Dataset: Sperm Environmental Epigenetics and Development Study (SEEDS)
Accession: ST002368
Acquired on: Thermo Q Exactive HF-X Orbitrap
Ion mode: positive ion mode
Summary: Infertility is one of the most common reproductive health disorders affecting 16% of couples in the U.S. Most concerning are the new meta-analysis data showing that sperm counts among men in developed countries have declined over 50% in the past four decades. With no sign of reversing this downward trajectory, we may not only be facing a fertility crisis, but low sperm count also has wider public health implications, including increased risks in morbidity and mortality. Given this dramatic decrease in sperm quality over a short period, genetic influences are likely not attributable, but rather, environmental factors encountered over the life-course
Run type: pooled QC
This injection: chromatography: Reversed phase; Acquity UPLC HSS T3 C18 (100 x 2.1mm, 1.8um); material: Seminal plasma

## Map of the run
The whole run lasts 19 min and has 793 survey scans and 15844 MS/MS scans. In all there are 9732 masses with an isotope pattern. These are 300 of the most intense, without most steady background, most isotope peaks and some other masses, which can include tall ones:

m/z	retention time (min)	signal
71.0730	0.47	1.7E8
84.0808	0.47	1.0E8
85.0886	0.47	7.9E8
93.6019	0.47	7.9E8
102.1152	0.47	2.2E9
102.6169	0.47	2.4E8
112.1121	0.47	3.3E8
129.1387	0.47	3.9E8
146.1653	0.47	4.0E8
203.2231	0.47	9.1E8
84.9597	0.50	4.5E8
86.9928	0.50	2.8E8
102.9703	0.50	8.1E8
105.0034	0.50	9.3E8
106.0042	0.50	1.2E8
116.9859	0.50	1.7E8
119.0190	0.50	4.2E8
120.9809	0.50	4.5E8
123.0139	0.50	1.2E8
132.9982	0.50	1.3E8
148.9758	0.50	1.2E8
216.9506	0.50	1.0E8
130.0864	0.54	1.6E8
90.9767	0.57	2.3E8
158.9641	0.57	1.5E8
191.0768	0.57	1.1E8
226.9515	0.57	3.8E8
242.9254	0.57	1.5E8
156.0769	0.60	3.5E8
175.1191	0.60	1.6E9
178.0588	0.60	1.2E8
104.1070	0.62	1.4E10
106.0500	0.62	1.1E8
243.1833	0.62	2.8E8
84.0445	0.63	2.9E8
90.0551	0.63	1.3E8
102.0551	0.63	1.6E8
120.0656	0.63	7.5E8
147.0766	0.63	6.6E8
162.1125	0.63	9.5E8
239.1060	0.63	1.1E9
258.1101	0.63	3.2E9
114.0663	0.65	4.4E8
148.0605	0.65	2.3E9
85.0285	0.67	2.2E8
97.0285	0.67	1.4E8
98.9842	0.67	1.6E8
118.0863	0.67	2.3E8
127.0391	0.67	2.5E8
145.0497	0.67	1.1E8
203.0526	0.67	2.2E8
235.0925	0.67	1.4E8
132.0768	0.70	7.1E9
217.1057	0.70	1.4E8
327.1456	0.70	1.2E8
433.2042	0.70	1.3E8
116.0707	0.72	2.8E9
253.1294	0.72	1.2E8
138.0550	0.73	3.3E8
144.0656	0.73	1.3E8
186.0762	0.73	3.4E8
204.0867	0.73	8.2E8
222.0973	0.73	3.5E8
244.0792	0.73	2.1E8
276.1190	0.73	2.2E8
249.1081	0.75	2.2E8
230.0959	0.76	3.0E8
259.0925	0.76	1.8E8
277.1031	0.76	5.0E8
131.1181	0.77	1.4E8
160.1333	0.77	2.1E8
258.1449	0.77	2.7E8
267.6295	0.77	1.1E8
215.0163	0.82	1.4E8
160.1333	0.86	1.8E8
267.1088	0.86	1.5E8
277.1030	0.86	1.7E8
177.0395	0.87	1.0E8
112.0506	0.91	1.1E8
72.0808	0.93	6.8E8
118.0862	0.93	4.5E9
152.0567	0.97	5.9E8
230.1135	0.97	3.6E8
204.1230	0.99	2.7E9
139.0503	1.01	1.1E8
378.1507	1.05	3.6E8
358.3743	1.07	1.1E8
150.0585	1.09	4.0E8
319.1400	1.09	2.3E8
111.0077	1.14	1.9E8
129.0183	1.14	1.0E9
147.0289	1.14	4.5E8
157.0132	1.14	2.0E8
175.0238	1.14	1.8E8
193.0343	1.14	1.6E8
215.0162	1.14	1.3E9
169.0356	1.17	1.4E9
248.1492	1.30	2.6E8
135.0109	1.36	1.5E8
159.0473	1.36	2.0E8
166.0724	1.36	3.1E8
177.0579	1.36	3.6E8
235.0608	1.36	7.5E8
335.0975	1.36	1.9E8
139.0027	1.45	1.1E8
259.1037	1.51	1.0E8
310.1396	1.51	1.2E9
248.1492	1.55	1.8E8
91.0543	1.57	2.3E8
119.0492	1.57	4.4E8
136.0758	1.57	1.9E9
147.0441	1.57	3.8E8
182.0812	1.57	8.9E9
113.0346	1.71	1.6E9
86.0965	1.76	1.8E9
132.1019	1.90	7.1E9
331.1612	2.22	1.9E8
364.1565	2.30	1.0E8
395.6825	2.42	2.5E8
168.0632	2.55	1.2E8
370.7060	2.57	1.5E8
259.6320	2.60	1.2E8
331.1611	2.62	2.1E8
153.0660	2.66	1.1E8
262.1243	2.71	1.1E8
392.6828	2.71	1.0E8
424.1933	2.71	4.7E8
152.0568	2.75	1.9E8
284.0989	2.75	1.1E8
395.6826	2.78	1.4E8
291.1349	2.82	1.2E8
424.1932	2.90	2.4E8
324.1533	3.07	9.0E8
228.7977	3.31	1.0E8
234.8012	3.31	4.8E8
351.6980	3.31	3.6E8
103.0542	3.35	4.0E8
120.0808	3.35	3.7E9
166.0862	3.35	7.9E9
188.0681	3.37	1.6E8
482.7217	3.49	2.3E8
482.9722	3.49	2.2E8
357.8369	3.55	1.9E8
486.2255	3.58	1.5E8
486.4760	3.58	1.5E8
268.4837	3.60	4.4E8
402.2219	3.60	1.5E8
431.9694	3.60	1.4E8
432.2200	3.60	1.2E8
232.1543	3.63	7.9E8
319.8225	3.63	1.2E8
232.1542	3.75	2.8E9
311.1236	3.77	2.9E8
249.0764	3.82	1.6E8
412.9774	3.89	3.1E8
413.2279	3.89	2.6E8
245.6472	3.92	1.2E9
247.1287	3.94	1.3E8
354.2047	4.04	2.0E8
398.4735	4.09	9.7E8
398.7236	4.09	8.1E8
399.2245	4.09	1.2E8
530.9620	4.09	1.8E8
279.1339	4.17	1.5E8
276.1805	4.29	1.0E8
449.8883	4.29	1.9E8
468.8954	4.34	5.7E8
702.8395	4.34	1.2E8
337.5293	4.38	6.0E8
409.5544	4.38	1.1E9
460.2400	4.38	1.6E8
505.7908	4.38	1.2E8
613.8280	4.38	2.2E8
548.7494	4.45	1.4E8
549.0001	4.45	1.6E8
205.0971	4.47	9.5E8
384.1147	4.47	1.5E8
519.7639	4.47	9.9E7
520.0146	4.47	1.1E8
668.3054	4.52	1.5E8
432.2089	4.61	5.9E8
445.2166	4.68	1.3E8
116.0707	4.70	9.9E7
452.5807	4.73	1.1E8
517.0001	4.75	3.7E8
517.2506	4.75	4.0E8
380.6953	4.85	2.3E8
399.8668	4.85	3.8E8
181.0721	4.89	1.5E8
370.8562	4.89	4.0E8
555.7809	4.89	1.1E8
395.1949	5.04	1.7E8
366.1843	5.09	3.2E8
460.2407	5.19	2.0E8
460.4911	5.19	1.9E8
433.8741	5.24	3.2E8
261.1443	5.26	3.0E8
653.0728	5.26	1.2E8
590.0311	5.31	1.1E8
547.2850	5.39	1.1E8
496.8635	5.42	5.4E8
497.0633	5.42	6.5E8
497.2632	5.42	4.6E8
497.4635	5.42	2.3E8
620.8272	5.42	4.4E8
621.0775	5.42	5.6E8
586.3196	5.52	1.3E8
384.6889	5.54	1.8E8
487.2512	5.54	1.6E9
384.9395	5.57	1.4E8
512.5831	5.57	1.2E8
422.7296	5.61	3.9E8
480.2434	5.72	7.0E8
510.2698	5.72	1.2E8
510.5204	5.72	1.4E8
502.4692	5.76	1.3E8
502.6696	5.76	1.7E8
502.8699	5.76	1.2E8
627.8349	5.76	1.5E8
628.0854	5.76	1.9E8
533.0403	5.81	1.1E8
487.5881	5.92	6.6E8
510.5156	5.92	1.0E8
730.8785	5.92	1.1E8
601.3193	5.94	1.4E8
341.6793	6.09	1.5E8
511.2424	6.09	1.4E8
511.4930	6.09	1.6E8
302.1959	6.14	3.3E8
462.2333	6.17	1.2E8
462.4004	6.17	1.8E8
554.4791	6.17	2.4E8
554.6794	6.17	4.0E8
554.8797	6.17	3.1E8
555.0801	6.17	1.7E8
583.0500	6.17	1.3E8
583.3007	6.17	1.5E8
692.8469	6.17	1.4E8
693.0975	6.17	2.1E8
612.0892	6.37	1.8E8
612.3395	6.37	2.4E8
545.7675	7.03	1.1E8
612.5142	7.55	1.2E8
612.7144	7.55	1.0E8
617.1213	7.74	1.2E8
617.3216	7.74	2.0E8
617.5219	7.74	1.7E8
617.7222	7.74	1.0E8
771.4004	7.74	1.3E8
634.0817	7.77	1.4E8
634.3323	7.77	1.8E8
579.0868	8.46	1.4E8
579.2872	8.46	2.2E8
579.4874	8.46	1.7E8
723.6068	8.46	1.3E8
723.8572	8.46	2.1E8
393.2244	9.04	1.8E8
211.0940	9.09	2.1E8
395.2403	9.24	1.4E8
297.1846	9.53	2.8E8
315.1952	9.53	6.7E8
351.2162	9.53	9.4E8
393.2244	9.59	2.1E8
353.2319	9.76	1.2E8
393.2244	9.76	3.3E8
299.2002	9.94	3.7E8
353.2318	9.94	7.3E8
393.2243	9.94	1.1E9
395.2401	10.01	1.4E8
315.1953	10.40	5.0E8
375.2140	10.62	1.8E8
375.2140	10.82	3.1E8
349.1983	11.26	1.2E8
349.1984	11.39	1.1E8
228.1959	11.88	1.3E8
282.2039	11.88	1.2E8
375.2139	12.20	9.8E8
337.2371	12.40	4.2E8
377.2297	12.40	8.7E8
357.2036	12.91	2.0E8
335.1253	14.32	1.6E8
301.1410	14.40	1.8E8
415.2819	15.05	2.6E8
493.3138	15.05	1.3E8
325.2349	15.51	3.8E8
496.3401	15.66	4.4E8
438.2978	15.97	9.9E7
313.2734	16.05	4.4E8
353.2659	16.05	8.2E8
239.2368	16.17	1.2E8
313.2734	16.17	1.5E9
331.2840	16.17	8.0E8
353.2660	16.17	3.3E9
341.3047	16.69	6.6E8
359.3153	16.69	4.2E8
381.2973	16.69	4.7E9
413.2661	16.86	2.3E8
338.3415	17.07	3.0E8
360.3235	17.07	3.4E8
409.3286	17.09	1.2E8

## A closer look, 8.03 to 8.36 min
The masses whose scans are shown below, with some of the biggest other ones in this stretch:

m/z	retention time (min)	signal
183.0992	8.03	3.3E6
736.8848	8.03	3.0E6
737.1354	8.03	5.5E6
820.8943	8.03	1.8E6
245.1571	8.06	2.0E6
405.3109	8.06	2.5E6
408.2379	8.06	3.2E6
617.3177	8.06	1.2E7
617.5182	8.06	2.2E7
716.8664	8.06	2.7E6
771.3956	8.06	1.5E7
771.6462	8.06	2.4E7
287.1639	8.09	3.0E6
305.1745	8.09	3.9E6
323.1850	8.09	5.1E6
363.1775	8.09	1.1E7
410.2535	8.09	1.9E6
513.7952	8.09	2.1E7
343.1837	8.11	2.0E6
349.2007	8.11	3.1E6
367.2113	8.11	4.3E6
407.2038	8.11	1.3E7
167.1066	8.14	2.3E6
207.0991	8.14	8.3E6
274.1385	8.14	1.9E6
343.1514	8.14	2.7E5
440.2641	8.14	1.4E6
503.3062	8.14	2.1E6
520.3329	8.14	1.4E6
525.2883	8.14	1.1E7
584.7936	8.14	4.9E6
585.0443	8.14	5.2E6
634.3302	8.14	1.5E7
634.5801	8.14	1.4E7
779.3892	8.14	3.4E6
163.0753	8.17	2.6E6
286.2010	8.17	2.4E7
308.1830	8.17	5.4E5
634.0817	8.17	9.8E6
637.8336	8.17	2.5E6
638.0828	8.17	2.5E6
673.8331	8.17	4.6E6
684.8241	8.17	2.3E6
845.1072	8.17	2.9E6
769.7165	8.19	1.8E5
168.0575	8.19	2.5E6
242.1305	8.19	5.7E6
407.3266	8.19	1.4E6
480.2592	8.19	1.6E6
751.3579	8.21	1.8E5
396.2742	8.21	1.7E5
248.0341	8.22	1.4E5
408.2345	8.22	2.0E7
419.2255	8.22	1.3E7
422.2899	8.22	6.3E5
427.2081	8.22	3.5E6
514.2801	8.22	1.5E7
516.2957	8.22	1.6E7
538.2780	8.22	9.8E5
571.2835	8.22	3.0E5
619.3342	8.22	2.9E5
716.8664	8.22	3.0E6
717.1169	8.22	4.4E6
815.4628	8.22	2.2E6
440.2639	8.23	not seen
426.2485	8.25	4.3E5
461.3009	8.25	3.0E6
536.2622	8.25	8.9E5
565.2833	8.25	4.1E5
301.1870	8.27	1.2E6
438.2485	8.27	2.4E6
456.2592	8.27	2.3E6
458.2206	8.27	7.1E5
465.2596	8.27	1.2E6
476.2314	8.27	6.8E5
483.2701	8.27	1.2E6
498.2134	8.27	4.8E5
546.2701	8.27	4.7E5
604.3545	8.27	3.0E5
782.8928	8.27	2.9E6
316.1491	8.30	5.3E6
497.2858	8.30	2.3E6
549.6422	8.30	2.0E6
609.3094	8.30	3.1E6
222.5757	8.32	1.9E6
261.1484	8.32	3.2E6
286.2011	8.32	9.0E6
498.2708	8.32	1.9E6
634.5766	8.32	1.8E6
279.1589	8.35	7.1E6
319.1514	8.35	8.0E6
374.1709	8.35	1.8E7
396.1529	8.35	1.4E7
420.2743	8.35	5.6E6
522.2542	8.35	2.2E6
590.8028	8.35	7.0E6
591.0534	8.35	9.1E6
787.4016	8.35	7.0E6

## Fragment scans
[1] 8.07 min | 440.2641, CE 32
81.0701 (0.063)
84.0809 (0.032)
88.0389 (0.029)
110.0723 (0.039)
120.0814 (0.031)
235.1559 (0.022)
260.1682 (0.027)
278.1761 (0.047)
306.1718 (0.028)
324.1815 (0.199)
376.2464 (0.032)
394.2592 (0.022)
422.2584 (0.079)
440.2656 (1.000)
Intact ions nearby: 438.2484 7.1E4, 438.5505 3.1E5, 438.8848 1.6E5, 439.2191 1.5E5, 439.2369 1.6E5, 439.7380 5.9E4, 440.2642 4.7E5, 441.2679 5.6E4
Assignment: Neutral losses: CH2O2 to 394.2592. Small ions: 120.0814 C8H10N+, 88.0389 C3H6NO2+, 84.0809 C5H10N+, 81.0701 C6H9+.

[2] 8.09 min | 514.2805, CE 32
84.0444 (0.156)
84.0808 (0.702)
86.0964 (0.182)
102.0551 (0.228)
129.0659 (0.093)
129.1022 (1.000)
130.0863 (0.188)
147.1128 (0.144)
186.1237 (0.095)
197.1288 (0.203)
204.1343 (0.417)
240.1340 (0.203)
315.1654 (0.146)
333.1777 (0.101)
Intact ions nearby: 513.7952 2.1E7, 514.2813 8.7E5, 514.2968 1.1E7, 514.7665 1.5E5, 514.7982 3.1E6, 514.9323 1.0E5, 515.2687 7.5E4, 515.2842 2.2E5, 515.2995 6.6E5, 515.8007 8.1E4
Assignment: Best ion formula, uncertain: C29H40NO7+. This scan alone may not settle the call. The spectrum may be mixed.

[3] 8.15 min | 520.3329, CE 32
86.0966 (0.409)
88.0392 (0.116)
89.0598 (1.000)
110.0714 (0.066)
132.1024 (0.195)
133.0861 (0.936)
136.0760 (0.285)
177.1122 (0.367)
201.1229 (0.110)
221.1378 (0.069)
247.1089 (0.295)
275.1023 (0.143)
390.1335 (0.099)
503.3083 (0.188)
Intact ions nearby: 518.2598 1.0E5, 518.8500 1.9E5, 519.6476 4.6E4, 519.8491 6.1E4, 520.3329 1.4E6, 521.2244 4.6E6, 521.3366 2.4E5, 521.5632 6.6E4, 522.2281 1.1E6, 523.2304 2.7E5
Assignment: Ion formula C22H50NO12+; adduct and structure open. (p = 0.96). Likely class: Organooxygen compounds.
Peak formulas, by exact mass: 503.3083 C22H47O12+ (NH3 lost) | 221.1378 C10H21O5+ | 177.1122 C8H17O4+ | 133.0861 C6H13O3+ | 89.0598 C4H9O2+

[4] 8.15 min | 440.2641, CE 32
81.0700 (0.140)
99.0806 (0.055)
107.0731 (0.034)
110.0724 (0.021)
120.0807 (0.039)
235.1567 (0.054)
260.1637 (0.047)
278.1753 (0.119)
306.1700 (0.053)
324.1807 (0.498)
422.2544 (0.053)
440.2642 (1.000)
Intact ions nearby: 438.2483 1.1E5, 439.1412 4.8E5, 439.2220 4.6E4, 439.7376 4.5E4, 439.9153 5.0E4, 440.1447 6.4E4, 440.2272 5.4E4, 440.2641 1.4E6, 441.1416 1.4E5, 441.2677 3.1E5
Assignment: Level 4: C23H38NO7+.
Peak formulas, by exact mass: 440.2642 precursor | 422.2544 C23H36NO6+ (H2O lost) | 324.1807 C17H26NO5+ | 306.1700 C17H24NO4+ | 278.1753 C16H24NO3+ | 235.1567 C14H21NO2+• | 120.0807 C8H10N+ | 99.0806 C6H11O+ | 81.0700 C6H9+

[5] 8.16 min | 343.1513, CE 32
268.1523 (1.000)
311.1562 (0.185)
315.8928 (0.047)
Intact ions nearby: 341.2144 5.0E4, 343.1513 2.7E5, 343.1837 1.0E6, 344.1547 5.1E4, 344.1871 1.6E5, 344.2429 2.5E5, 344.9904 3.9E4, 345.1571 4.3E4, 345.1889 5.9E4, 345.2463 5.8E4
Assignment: Ion formula C18H24NaO5+; adduct and structure open. Another ion of the same compound would help confirm this. The spectrum may be mixed.

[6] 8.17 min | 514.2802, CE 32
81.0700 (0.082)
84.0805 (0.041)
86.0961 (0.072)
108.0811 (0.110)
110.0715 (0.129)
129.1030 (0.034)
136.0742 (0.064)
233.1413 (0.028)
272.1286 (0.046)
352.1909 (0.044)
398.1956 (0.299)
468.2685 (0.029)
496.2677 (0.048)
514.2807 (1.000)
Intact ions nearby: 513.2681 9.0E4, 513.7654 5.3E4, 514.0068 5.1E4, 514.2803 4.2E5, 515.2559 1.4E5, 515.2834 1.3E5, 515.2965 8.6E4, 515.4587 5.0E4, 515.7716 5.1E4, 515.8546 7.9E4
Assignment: Best ion formula, uncertain: C29H40NO7+. (p = 0.81).
Peak formulas, by exact mass: 514.2807 precursor | 398.1956 C23H28NO5+ | 352.1909 C22H26NO3+ | 272.1286 C16H18NO3+ | 108.0811 C7H10N+ | 86.0961 C5H12N+ | 84.0805 C5H10N+ | 81.0700 C6H9+

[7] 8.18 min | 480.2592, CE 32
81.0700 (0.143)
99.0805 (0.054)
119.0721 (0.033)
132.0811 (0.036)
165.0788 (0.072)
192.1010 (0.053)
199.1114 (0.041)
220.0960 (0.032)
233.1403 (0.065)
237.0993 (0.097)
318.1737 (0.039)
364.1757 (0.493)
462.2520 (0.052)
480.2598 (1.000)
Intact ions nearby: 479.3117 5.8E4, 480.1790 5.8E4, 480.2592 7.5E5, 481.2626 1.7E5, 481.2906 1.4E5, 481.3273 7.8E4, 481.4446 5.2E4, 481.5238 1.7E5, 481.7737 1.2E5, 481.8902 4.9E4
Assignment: Best ion formula, uncertain: C25H38NO8+. This scan alone may not settle the call. (p = 0.75).
Peak formulas, by exact mass: 480.2598 precursor | 364.1757 C19H26NO6+ | 237.0993 C12H15NO4+• | 233.1403 C14H19NO2+• | 199.1114 C14H15O+ | 165.0788 C9H11NO2+• | 132.0811 C9H10N+ | 99.0805 C6H11O+ | 81.0700 C6H9+

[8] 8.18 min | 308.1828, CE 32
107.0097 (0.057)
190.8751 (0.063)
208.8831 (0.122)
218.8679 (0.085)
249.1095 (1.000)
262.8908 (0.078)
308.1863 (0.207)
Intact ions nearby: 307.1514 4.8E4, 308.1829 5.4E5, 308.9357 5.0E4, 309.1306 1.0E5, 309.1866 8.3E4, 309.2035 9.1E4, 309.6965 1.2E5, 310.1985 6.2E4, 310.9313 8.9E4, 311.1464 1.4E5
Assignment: Best ion formula, uncertain: C15H27NNaO4+. (p = 0.55).
Peak formulas, by exact mass: 308.1863 precursor | 249.1095 C12H18NaO4+ (C3H9N lost) | 107.0097 C4H4NaO2+

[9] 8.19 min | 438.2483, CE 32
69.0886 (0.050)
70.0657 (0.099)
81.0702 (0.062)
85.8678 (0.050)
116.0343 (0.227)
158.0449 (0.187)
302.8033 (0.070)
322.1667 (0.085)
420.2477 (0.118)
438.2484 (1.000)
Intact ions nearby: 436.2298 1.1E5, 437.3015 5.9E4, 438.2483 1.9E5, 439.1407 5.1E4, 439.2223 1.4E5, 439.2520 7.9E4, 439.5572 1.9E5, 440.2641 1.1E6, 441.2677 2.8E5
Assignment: Best ion formula, uncertain: C23H36NO7+. This scan alone may not settle the call. (p = 0.73).
Peak formulas, by exact mass: 438.2484 precursor | 158.0449 C6H8NO4+ | 116.0343 C4H6NO3+ | 81.0702 C6H9+ | 70.0657 C4H8N+

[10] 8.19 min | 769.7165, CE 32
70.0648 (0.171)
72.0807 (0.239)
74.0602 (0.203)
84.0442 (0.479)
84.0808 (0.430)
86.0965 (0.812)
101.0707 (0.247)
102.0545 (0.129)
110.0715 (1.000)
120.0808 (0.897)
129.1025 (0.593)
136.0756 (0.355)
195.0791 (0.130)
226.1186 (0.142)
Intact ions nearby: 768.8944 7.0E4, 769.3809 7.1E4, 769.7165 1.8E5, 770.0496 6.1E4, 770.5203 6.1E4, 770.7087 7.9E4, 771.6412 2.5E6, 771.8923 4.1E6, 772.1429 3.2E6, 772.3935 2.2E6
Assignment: Small ions: 136.0756 C8H10NO+, 129.1025 C6H13N2O+, 120.0808 C8H10N+, 110.0715 C5H8N3+, 102.0545 C4H8NO2+, 101.0707 C4H9N2O+, 86.0965 C5H12N+, 84.0808 C5H10N+, 84.0442 C4H6NO+, 74.0602 C3H8NO+, 72.0807 C4H10N+, 70.0648 C4H8N+. The spectrum may be mixed.

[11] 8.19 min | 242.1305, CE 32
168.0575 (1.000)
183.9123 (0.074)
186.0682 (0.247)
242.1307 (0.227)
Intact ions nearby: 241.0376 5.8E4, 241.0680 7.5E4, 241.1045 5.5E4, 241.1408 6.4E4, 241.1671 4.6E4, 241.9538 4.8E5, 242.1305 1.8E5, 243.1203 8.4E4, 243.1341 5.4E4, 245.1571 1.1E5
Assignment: [M+H]+ of C13H20ClNO, probably threo-Dihydrobupropion, CC(NC(C)(C)C)C(O)c1cccc(Cl)c1. (p = 0.79) Likely class: Benzene and substituted derivatives. The spectrum may be mixed.
Possible structures for C13H20ClNO [M+H]+ (probability): threo-Dihydrobupropion, CC(NC(C)(C)C)C(O)c1cccc(Cl)c1: 79% | CC(NC(C)(C)C)C(O)c1ccccc1Cl (in silico): 3% | not listed: 18%
Peak formulas, by exact mass: 242.1307 precursor | 186.0682 C9H13ClNO+ from *NC(C)C(O)c1cccc(Cl)c1 | 168.0575 C9H11ClN+ (C4H10O lost)

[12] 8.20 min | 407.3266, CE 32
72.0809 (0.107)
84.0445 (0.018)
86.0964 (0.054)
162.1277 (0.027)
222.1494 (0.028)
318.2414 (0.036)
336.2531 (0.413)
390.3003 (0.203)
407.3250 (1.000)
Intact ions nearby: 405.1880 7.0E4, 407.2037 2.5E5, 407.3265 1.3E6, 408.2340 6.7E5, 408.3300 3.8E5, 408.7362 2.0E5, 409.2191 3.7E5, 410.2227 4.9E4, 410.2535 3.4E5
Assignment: Ion formula C24H43N2O3+; adduct and structure open. (p = 0.91).
Peak formulas, by exact mass: 407.3250 precursor | 390.3003 C24H40NO3+ (NH3 lost) | 336.2531 C20H34NO3+ (C4H9N lost) | 222.1494 C13H20NO2+ | 162.1277 C11H16N+ | 86.0964 C5H12N+ | 84.0445 C4H6NO+ | 72.0809 C4H10N+

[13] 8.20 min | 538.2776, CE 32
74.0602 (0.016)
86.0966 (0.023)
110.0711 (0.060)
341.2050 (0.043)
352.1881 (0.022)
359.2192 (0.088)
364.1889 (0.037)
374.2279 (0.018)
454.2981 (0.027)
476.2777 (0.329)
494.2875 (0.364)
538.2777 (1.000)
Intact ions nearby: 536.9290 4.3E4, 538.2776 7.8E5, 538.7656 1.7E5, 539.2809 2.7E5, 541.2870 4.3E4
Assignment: C29H41NNaO7+; most likely C29H41NO7 as [M+Na]+. No structure assigned. Another ion of the same compound would help confirm this. (p = 0.87).
Peak formulas, by exact mass: 538.2777 precursor | 494.2875 C28H41NNaO5+ (CO2 lost) | 476.2777 C28H39NNaO4+ (CH2O3 lost) | 364.1889 C21H27NNaO3+ | 359.2192 C20H32NaO4+ | 352.1881 C20H27NNaO3+ | 86.0966 C5H12N+ | 74.0602 C3H8NO+

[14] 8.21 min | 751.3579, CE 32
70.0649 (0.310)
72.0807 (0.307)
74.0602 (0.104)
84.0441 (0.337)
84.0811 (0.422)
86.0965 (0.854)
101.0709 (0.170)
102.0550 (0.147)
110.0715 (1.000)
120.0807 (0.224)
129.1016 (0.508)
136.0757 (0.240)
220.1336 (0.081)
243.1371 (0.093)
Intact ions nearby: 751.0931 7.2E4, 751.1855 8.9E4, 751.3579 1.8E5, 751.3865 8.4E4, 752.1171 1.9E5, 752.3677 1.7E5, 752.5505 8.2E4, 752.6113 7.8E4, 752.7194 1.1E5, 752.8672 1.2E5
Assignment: Small ions: 136.0757 C8H10NO+, 120.0807 C8H10N+, 110.0715 C5H8N3+, 102.0550 C4H8NO2+, 101.0709 C4H9N2O+, 86.0965 C5H12N+, 84.0811 C5H10N+, 84.0441 C4H6NO+, 74.0602 C3H8NO+, 72.0807 C4H10N+, 70.0649 C4H8N+. The spectrum may be mixed.

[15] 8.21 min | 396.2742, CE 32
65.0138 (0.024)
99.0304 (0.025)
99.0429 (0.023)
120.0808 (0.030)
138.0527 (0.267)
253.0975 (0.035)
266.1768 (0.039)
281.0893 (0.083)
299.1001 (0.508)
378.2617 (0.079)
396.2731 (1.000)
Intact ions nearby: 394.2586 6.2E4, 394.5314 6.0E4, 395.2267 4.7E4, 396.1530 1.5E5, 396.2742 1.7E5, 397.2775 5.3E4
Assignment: Ion formula C22H38NO5+; adduct and structure open. This scan alone may not settle the call.

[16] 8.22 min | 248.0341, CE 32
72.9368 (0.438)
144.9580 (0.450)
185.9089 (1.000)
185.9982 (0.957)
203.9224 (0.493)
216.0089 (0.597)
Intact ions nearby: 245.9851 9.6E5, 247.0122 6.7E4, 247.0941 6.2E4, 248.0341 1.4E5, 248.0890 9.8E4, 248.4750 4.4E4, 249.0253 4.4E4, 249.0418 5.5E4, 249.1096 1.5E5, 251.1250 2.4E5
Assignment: Likely inorganic or metal-containing ion. (p = 0.65)

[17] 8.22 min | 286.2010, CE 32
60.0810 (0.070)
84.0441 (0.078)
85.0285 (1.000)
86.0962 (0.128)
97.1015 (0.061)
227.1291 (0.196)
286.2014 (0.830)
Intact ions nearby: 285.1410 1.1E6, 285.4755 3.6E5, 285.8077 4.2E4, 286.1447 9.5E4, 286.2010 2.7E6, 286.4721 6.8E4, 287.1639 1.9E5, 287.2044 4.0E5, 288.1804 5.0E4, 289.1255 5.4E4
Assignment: Fragments are those of a acylcarnitine. Mass fits CAR 8:1, C15H27NO4, as [M+H]+. Double-bond position and branching are not determined.
Peak formulas, by exact mass: 286.2014 precursor | 97.1015 C7H13+ | 86.0962 C5H12N+ | 85.0285 C4H5O2+ | 84.0441 C4H6NO+ | 60.0810 C3H10N+

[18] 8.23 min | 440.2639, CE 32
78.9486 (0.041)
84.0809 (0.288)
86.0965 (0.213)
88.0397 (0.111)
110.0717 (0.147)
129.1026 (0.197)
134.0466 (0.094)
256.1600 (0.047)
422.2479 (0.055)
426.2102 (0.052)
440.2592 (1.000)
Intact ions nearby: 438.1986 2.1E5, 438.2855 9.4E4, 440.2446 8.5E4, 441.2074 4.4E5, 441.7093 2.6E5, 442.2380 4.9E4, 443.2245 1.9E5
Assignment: Small ions: 134.0466 C5H4N5+, 129.1026 C6H13N2O+, 110.0717 C5H8N3+, 88.0397 C3H6NO2+, 86.0965 C5H12N+, 84.0809 C5H10N+.

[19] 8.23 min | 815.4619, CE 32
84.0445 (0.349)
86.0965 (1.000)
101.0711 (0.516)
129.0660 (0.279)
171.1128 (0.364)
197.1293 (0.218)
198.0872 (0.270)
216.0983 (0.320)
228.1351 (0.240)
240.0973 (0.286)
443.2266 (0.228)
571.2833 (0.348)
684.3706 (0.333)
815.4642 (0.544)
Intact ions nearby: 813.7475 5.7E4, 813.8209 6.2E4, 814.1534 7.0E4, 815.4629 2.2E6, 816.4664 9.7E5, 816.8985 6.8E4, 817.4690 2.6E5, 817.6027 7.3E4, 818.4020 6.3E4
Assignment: C35H63N10O12+; most likely C35H62N10O12 as [M+H]+. No structure assigned. (p = 0.92).
Peak formulas, by exact mass: 815.4642 precursor | 571.2833 C23H39N8O9+ | 240.0973 C10H14N3O4+ | 228.1351 C10H18N3O3+ | 216.0983 C8H14N3O4+ | 198.0872 C8H12N3O3+ | 197.1293 C10H17N2O2+ | 171.1128 C8H15N2O2+ | 129.0660 C5H9N2O2+ | 101.0711 C4H9N2O+ | 86.0965 C5H12N+ | 84.0445 C4H6NO+

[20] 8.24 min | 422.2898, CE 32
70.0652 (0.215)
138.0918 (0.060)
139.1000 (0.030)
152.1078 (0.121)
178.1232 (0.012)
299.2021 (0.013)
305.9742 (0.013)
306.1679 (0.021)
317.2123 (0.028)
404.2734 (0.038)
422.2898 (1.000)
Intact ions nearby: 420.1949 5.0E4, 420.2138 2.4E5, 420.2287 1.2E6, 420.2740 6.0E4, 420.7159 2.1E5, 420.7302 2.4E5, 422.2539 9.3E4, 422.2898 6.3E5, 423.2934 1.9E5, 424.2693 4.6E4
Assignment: Best ion formula, uncertain: C24H40NO5+. This scan alone may not settle the call. (p = 0.85).
Peak formulas, by exact mass: 422.2898 precursor | 317.2123 C20H29O3+ | 178.1232 C11H16NO+ | 152.1078 C9H14NO+ | 138.0918 C8H12NO+ | 70.0652 C4H8N+

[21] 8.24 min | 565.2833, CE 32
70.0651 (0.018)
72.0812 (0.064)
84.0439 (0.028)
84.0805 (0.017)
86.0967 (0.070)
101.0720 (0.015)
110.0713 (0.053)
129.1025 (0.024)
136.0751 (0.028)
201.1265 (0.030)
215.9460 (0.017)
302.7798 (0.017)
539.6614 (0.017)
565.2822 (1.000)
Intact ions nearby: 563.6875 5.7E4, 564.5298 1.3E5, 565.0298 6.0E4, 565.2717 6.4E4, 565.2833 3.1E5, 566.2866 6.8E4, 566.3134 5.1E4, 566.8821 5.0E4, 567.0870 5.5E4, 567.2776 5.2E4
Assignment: Small ions: 129.1025 C6H13N2O+, 110.0713 C5H8N3+, 86.0967 C5H12N+, 84.0805 C5H10N+, 84.0439 C4H6NO+, 72.0812 C4H10N+, 70.0651 C4H8N+. Ranked ion formulas (unconfirmed): C22H41N6O11+, score 0.25.

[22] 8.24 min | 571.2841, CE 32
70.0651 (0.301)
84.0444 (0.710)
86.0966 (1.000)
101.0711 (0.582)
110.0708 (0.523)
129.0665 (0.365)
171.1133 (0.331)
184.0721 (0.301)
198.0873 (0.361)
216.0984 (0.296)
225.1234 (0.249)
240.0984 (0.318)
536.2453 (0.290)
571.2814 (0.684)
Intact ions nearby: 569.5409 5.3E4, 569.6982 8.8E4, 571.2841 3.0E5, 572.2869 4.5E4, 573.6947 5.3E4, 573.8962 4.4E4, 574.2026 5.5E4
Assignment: Comes out with scan 19, which has this ion among its fragments, so it may be a piece formed before the scan. Going by this scan only: Small ions: 171.1133 C8H15N2O2+, 129.0665 C5H9N2O2+, 110.0708 C5H8N3+, 101.0711 C4H9N2O+, 86.0966 C5H12N+, 84.0444 C4H6NO+, 70.0651 C4H8N+. Ranked ion formulas (unconfirmed): C22H43N4O13+, score 0.24; C23H39N8O9+, score 0.14.

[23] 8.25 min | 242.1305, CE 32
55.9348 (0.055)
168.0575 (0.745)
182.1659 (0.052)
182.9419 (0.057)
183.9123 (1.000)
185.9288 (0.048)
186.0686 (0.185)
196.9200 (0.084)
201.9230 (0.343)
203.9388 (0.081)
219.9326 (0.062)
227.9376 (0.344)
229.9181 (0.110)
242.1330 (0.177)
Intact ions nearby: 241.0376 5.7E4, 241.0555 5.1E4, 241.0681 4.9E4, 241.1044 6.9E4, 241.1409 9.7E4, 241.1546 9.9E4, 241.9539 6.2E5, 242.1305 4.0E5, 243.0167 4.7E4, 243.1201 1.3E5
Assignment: [M+H]+ of C13H20ClNO, probably threo-Dihydrobupropion, CC(NC(C)(C)C)C(O)c1cccc(Cl)c1. Some main peaks are unassigned, so the spectrum may be mixed. The spectrum may be mixed.

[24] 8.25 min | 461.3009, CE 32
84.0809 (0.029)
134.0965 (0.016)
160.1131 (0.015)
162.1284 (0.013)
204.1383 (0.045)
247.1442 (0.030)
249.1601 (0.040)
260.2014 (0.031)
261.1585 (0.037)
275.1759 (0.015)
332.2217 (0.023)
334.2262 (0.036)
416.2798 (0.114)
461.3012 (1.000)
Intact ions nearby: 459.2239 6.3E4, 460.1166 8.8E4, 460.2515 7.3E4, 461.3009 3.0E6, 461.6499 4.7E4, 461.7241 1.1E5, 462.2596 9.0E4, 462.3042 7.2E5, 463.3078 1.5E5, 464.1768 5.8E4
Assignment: Best ion formula, uncertain: C26H41N2O5+. (p = 0.82).
Peak formulas, by exact mass: 461.3012 precursor | 416.2798 C25H38NO4+ (CH3NO lost) | 334.2262 C19H30N2O3+• | 332.2217 C20H30NO3+ | 275.1759 C16H23N2O2+ | 260.2014 C17H26NO+ | 249.1601 C14H21N2O2+ | 247.1442 C14H19N2O2+ | 204.1383 C13H18NO+ | 162.1284 C11H16N+ | 160.1131 C11H14N+ | 134.0965 C9H12N+ | 84.0809 C5H10N+

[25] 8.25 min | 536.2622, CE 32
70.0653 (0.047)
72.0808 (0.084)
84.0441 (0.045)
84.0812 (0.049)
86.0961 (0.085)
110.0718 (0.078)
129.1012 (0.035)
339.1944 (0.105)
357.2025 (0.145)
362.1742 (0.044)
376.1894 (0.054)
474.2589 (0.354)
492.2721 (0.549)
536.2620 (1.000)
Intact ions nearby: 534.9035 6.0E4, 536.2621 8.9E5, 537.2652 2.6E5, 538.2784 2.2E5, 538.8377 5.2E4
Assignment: C29H39NNaO7+; most likely C29H39NO7 as [M+Na]+. No structure assigned. (p = 0.86).
Peak formulas, by exact mass: 536.2620 precursor | 492.2721 C28H39NNaO5+ (CO2 lost) | 376.1894 C22H27NNaO3+ | 86.0961 C5H12N+ | 84.0812 C5H10N+ | 84.0441 C4H6NO+ | 72.0808 C4H10N+ | 70.0653 C4H8N+

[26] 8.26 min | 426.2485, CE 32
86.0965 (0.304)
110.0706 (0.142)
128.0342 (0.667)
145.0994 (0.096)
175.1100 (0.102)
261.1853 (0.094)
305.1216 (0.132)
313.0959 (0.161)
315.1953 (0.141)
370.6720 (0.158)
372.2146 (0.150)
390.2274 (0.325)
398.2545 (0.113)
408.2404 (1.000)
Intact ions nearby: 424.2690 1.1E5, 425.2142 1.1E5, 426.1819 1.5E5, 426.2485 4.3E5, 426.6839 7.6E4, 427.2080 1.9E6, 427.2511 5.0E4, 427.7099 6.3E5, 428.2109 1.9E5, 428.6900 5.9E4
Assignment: Ion formula C22H36NO7+; adduct and structure open. (p = 0.95).
Peak formulas, by exact mass: 398.2545 C21H36NO6+ (CO lost) | 390.2274 C22H32NO5+ (2 H2O lost) | 372.2146 C19H32O7+• | 315.1953 C20H27O3+ | 261.1853 C17H25O2+ | 128.0342 C5H6NO3+ | 86.0965 C5H12N+

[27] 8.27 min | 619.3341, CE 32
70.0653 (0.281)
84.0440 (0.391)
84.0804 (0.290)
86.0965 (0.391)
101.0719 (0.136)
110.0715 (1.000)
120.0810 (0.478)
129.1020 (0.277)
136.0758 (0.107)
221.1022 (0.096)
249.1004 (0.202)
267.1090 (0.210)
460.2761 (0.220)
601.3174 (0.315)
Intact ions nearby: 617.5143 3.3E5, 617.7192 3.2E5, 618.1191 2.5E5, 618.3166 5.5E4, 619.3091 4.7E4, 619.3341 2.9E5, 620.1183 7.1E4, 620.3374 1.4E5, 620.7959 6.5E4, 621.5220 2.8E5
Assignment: Small ions: 136.0758 C8H10NO+, 129.1020 C6H13N2O+, 120.0810 C8H10N+, 110.0715 C5H8N3+, 86.0965 C5H12N+, 84.0804 C5H10N+, 84.0440 C4H6NO+, 70.0653 C4H8N+. Ranked ion formulas (unconfirmed): C31H47N4O9+, score 0.11.

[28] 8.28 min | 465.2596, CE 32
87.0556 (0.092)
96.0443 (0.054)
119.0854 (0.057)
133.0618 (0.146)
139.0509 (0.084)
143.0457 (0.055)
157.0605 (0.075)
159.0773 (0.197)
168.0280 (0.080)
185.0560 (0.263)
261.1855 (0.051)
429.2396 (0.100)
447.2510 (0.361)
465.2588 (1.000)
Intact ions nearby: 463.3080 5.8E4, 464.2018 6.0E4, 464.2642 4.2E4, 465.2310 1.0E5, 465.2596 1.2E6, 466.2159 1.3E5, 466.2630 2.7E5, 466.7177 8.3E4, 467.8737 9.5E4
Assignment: Best ion formula, uncertain: C24H37N2O7+. (p = 0.77).
Peak formulas, by exact mass: 465.2588 precursor | 429.2396 C24H33N2O5+ (2 H2O lost) | 261.1855 C17H25O2+ | 185.0560 C7H9N2O4+ | 159.0773 C6H11N2O3+ | 157.0605 C6H9N2O3+ | 143.0457 C5H7N2O3+ | 139.0509 C6H7N2O2+ | 133.0618 C4H9N2O3+ | 119.0854 C9H11+ | 96.0443 C5H6NO+ | 87.0556 C3H7N2O+

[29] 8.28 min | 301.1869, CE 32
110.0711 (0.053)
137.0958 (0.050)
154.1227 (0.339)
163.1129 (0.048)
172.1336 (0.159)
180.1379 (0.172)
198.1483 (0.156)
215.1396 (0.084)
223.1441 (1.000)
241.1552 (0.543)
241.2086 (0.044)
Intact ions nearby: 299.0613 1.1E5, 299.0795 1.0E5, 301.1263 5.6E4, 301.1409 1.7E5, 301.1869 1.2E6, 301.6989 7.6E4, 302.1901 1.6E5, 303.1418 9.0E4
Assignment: Ranked ion formulas (unconfirmed): C13H25N4O4+, score 0.63. If right, neutral C13H24N4O4, [M+H]+. If C13H25N4O4+: assigned ions: 241.1552 C12H21N2O3+, 223.1441 C12H19N2O2+, 215.1396 C10H19N2O3+, 198.1483 C11H20NO2+, 180.1379 C11H18NO+, 172.1336 C9H18NO2+, 154.1227 C9H16NO+, 137.0958 C9H13O+, 110.0711 C5H8N3+.

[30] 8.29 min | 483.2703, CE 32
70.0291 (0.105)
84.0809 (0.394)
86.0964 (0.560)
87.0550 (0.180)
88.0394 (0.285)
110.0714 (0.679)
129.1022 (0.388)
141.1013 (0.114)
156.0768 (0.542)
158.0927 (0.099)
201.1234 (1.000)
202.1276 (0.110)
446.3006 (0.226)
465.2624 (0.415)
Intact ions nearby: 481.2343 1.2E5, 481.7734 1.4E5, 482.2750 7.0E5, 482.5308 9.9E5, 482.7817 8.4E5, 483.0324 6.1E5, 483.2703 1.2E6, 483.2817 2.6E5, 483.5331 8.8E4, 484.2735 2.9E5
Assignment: Small ions: 158.0927 C6H12N3O2+, 156.0768 C6H10N3O2+, 129.1022 C6H13N2O+, 110.0714 C5H8N3+, 88.0394 C3H6NO2+, 87.0550 C3H7N2O+, 86.0964 C5H12N+, 84.0809 C5H10N+, 70.0291 C3H4NO+. The spectrum may be mixed.

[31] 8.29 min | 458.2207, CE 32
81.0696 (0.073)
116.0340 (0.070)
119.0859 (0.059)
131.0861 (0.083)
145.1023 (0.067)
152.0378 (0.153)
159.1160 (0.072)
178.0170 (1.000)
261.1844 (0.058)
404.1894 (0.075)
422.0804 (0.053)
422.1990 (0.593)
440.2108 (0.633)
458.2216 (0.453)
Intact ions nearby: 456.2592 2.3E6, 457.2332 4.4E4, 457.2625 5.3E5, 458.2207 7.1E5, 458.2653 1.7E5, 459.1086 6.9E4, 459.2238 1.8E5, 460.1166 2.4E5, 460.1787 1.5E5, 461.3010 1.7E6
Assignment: Neutral losses: H2O to 440.2108, 2 H2O to 422.1990. Ranked ion formulas (unconfirmed): C22H36NO7S+, score 0.63. If C22H36NO7S+: assigned product ions: 440.2108 C22H34NO6S+, 422.1990 C22H32NO5S+, 404.1894 C22H30NO4S+, 261.1844 C17H25O2+, 178.0170 C5H8NO4S+, 159.1160 C12H15+, 152.0378 C4H10NO3S+, 131.0861 C10H11+, 119.0859 C9H11+, 116.0340 C4H6NO3+, 81.0696 C6H9+.

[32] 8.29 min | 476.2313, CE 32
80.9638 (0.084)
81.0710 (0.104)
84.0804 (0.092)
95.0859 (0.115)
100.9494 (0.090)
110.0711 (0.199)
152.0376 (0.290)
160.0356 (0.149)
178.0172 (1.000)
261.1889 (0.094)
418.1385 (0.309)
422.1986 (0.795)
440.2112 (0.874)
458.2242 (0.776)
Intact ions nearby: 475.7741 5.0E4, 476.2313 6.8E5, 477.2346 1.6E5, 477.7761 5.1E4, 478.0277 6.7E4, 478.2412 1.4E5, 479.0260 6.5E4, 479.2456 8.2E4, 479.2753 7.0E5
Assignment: Neutral losses: 2 H2O to 440.2112, 3 H2O to 422.1986. Small ions: 110.0711 C5H8N3+, 95.0859 C7H11+, 84.0804 C5H10N+.

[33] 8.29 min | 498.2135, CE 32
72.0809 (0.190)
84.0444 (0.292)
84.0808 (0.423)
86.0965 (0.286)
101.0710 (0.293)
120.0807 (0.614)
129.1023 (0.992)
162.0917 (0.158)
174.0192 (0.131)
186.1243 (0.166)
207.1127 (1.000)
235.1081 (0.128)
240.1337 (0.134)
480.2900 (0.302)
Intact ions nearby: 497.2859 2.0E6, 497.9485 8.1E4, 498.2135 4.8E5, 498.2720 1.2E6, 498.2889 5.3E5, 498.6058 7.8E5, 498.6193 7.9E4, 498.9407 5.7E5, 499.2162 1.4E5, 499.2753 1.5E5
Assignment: Small ions: 129.1023 C6H13N2O+, 120.0807 C8H10N+, 101.0710 C4H9N2O+, 86.0965 C5H12N+, 84.0808 C5H10N+, 84.0444 C4H6NO+, 72.0809 C4H10N+. The spectrum may be mixed.

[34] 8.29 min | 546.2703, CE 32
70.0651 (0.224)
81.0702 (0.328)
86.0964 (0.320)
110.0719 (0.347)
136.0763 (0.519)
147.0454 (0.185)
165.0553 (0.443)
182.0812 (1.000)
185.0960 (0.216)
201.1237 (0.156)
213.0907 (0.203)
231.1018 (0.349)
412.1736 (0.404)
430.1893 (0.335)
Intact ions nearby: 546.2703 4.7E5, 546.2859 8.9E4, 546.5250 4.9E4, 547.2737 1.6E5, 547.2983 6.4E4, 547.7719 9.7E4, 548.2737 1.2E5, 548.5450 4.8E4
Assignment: Small ions: 136.0763 C8H10NO+, 86.0964 C5H12N+, 81.0702 C6H9+, 70.0651 C4H8N+.

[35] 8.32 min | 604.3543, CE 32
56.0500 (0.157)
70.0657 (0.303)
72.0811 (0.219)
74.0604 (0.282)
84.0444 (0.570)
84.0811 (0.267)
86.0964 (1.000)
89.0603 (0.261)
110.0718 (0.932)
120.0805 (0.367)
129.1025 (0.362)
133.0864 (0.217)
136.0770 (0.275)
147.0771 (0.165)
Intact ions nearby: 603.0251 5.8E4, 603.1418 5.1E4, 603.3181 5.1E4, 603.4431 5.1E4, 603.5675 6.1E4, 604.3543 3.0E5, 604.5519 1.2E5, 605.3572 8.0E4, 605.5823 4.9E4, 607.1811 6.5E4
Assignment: Ion formula C26H54NO14+; adduct and structure open. Another ion of the same compound would help confirm this. (p = 0.95).
Peak formulas, by exact mass: 133.0864 C6H13O3+ | 89.0603 C4H9O2+

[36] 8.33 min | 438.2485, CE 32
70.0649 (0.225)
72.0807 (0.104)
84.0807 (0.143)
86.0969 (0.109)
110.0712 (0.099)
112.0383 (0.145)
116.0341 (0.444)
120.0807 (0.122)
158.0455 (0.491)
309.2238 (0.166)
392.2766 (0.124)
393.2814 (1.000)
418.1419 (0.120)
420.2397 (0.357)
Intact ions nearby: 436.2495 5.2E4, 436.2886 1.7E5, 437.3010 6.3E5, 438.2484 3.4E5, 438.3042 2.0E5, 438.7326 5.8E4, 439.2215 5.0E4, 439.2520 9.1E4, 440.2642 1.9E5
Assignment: Best ion formula, uncertain: C23H36NO7+. This scan alone may not settle the call. (p = 0.73).
Peak formulas, by exact mass: 420.2397 C23H34NO6+ (H2O lost) | 158.0455 C6H8NO4+ | 120.0807 C8H10N+ | 116.0341 C4H6NO3+ | 86.0969 C5H12N+ | 84.0807 C5H10N+ | 72.0807 C4H10N+ | 70.0649 C4H8N+

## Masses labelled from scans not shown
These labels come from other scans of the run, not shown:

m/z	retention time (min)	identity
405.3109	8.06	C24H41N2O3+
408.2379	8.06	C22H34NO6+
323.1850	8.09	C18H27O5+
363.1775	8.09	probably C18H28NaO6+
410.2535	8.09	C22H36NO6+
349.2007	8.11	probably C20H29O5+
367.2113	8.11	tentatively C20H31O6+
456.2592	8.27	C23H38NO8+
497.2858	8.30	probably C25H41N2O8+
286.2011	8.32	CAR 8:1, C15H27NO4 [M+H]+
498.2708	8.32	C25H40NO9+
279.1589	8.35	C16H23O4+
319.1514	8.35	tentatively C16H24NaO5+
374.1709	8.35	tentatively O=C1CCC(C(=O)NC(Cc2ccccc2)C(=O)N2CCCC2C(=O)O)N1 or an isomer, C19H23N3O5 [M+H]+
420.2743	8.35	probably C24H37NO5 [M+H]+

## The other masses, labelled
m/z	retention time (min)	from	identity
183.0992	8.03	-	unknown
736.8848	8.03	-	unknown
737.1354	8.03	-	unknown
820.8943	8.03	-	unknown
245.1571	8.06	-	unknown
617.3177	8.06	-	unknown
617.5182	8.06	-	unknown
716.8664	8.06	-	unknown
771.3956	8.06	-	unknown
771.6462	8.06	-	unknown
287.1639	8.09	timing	probably [M+H-2H2O]+ of the molecule that gives 323.1850 (C18H26O5)
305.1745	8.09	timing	probably [M+H-H2O]+ of the molecule that gives 323.1850 (C18H26O5)
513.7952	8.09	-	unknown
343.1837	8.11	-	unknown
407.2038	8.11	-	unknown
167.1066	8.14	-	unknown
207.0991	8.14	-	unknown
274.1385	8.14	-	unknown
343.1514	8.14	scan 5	probably C18H24NaO5+ (the spectrum may be mixed)
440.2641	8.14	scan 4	C23H38NO7+
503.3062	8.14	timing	probably [M+H]+ of the molecule that gives 520.3329 (C22H46O12)
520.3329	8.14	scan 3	C22H50NO12+, which with 503.3062 and 525.2883 fits [M+NH4]+ of C22H46O12
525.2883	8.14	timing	probably [M+Na]+ of the molecule that gives 520.3329 (C22H46O12)
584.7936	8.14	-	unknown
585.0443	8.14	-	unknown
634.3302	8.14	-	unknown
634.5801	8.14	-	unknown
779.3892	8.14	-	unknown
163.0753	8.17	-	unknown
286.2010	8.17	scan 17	CAR 8:1, C15H27NO4 [M+H]+
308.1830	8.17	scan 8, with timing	probably [M+Na]+ of the molecule that gives 286.2010 (CAR 8:1)
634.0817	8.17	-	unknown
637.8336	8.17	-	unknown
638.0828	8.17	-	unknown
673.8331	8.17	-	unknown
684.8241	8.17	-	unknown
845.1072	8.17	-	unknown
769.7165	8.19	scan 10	unknown
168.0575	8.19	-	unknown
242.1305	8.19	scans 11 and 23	likely threo-Dihydrobupropion, C13H20ClNO [M+H]+ (the spectrum may be mixed)
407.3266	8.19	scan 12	C24H43N2O3+
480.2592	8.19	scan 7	tentatively C25H38NO8+
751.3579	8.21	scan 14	unknown
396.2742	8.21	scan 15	probably C22H38NO5+
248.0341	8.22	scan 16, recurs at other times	probably an inorganic or metal-containing ion (perhaps background, or a peak's tail)
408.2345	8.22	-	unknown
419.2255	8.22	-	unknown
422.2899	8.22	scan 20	tentatively C24H40NO5+
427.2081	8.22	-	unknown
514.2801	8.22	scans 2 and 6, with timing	probably [M+H]+ of the molecule that gives 536.2622 (C29H39NO7)
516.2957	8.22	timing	probably [M+H]+ of the molecule that gives 538.2780 (C29H41NO7)
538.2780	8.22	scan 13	probably C29H41NO7 [M+Na]+
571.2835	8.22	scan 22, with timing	probably an in-source fragment of the molecule that gives 815.4628 (C35H62N10O12)
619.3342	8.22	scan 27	unknown
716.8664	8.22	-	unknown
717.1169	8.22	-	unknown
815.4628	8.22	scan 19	probably C35H62N10O12 [M+H]+
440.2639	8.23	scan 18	unknown
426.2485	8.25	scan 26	C22H36NO7+
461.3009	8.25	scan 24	tentatively C26H41N2O5+
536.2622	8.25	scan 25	probably C29H39NO7 [M+Na]+
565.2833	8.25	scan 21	unknown
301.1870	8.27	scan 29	unknown
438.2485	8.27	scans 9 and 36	tentatively C23H36NO7+
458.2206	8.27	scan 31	unknown
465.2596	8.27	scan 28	tentatively C24H37N2O7+
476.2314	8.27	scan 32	unknown
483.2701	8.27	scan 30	unknown
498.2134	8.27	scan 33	unknown
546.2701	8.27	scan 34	unknown
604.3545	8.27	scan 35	probably C26H54NO14+
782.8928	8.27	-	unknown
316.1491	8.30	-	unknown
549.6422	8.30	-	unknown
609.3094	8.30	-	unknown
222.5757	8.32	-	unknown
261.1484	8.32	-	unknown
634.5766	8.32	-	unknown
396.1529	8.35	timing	probably [M+Na]+ of the molecule that gives 374.1709 (C19H23N3O5)
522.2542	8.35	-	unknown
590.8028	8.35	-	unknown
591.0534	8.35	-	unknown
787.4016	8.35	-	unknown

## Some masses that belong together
- At 8.09 min, 3 masses probably come from one molecule, C18H26O5: 323.1850 [M+H]+, 305.1745 [M+H-H2O]+ and 287.1639 [M+H-2H2O]+.
- At 8.14 min, 3 masses probably come from one molecule, C22H46O12: 520.3329 [M+NH4]+, 503.3062 [M+H]+ and 525.2883 [M+Na]+.
- At 8.17 min, 2 masses probably come from one molecule, CAR 8:1 (C15H27NO4): 286.2010 [M+H]+ and 308.1830 [M+Na]+.
- At 8.22 min, 2 masses probably come from one molecule, C35H62N10O12: 815.4628 [M+H]+ and 571.2835 fragment.
- At 8.22 min, 2 masses probably come from one molecule, C29H41NO7: 538.2780 [M+Na]+ and 516.2957 [M+H]+.
- At 8.25 min, 2 masses probably come from one molecule, C29H39NO7: 536.2622 [M+Na]+ and 514.2801 [M+H]+.
- At 8.35 min, 2 masses probably come from one molecule, tentatively O=C1CCC(C(=O)NC(Cc2ccccc2)C(=O)N2CCCC2C(=O)O)N1 or an isomer (C19H23N3O5): 374.1709 [M+H]+ and 396.1529 [M+Na]+.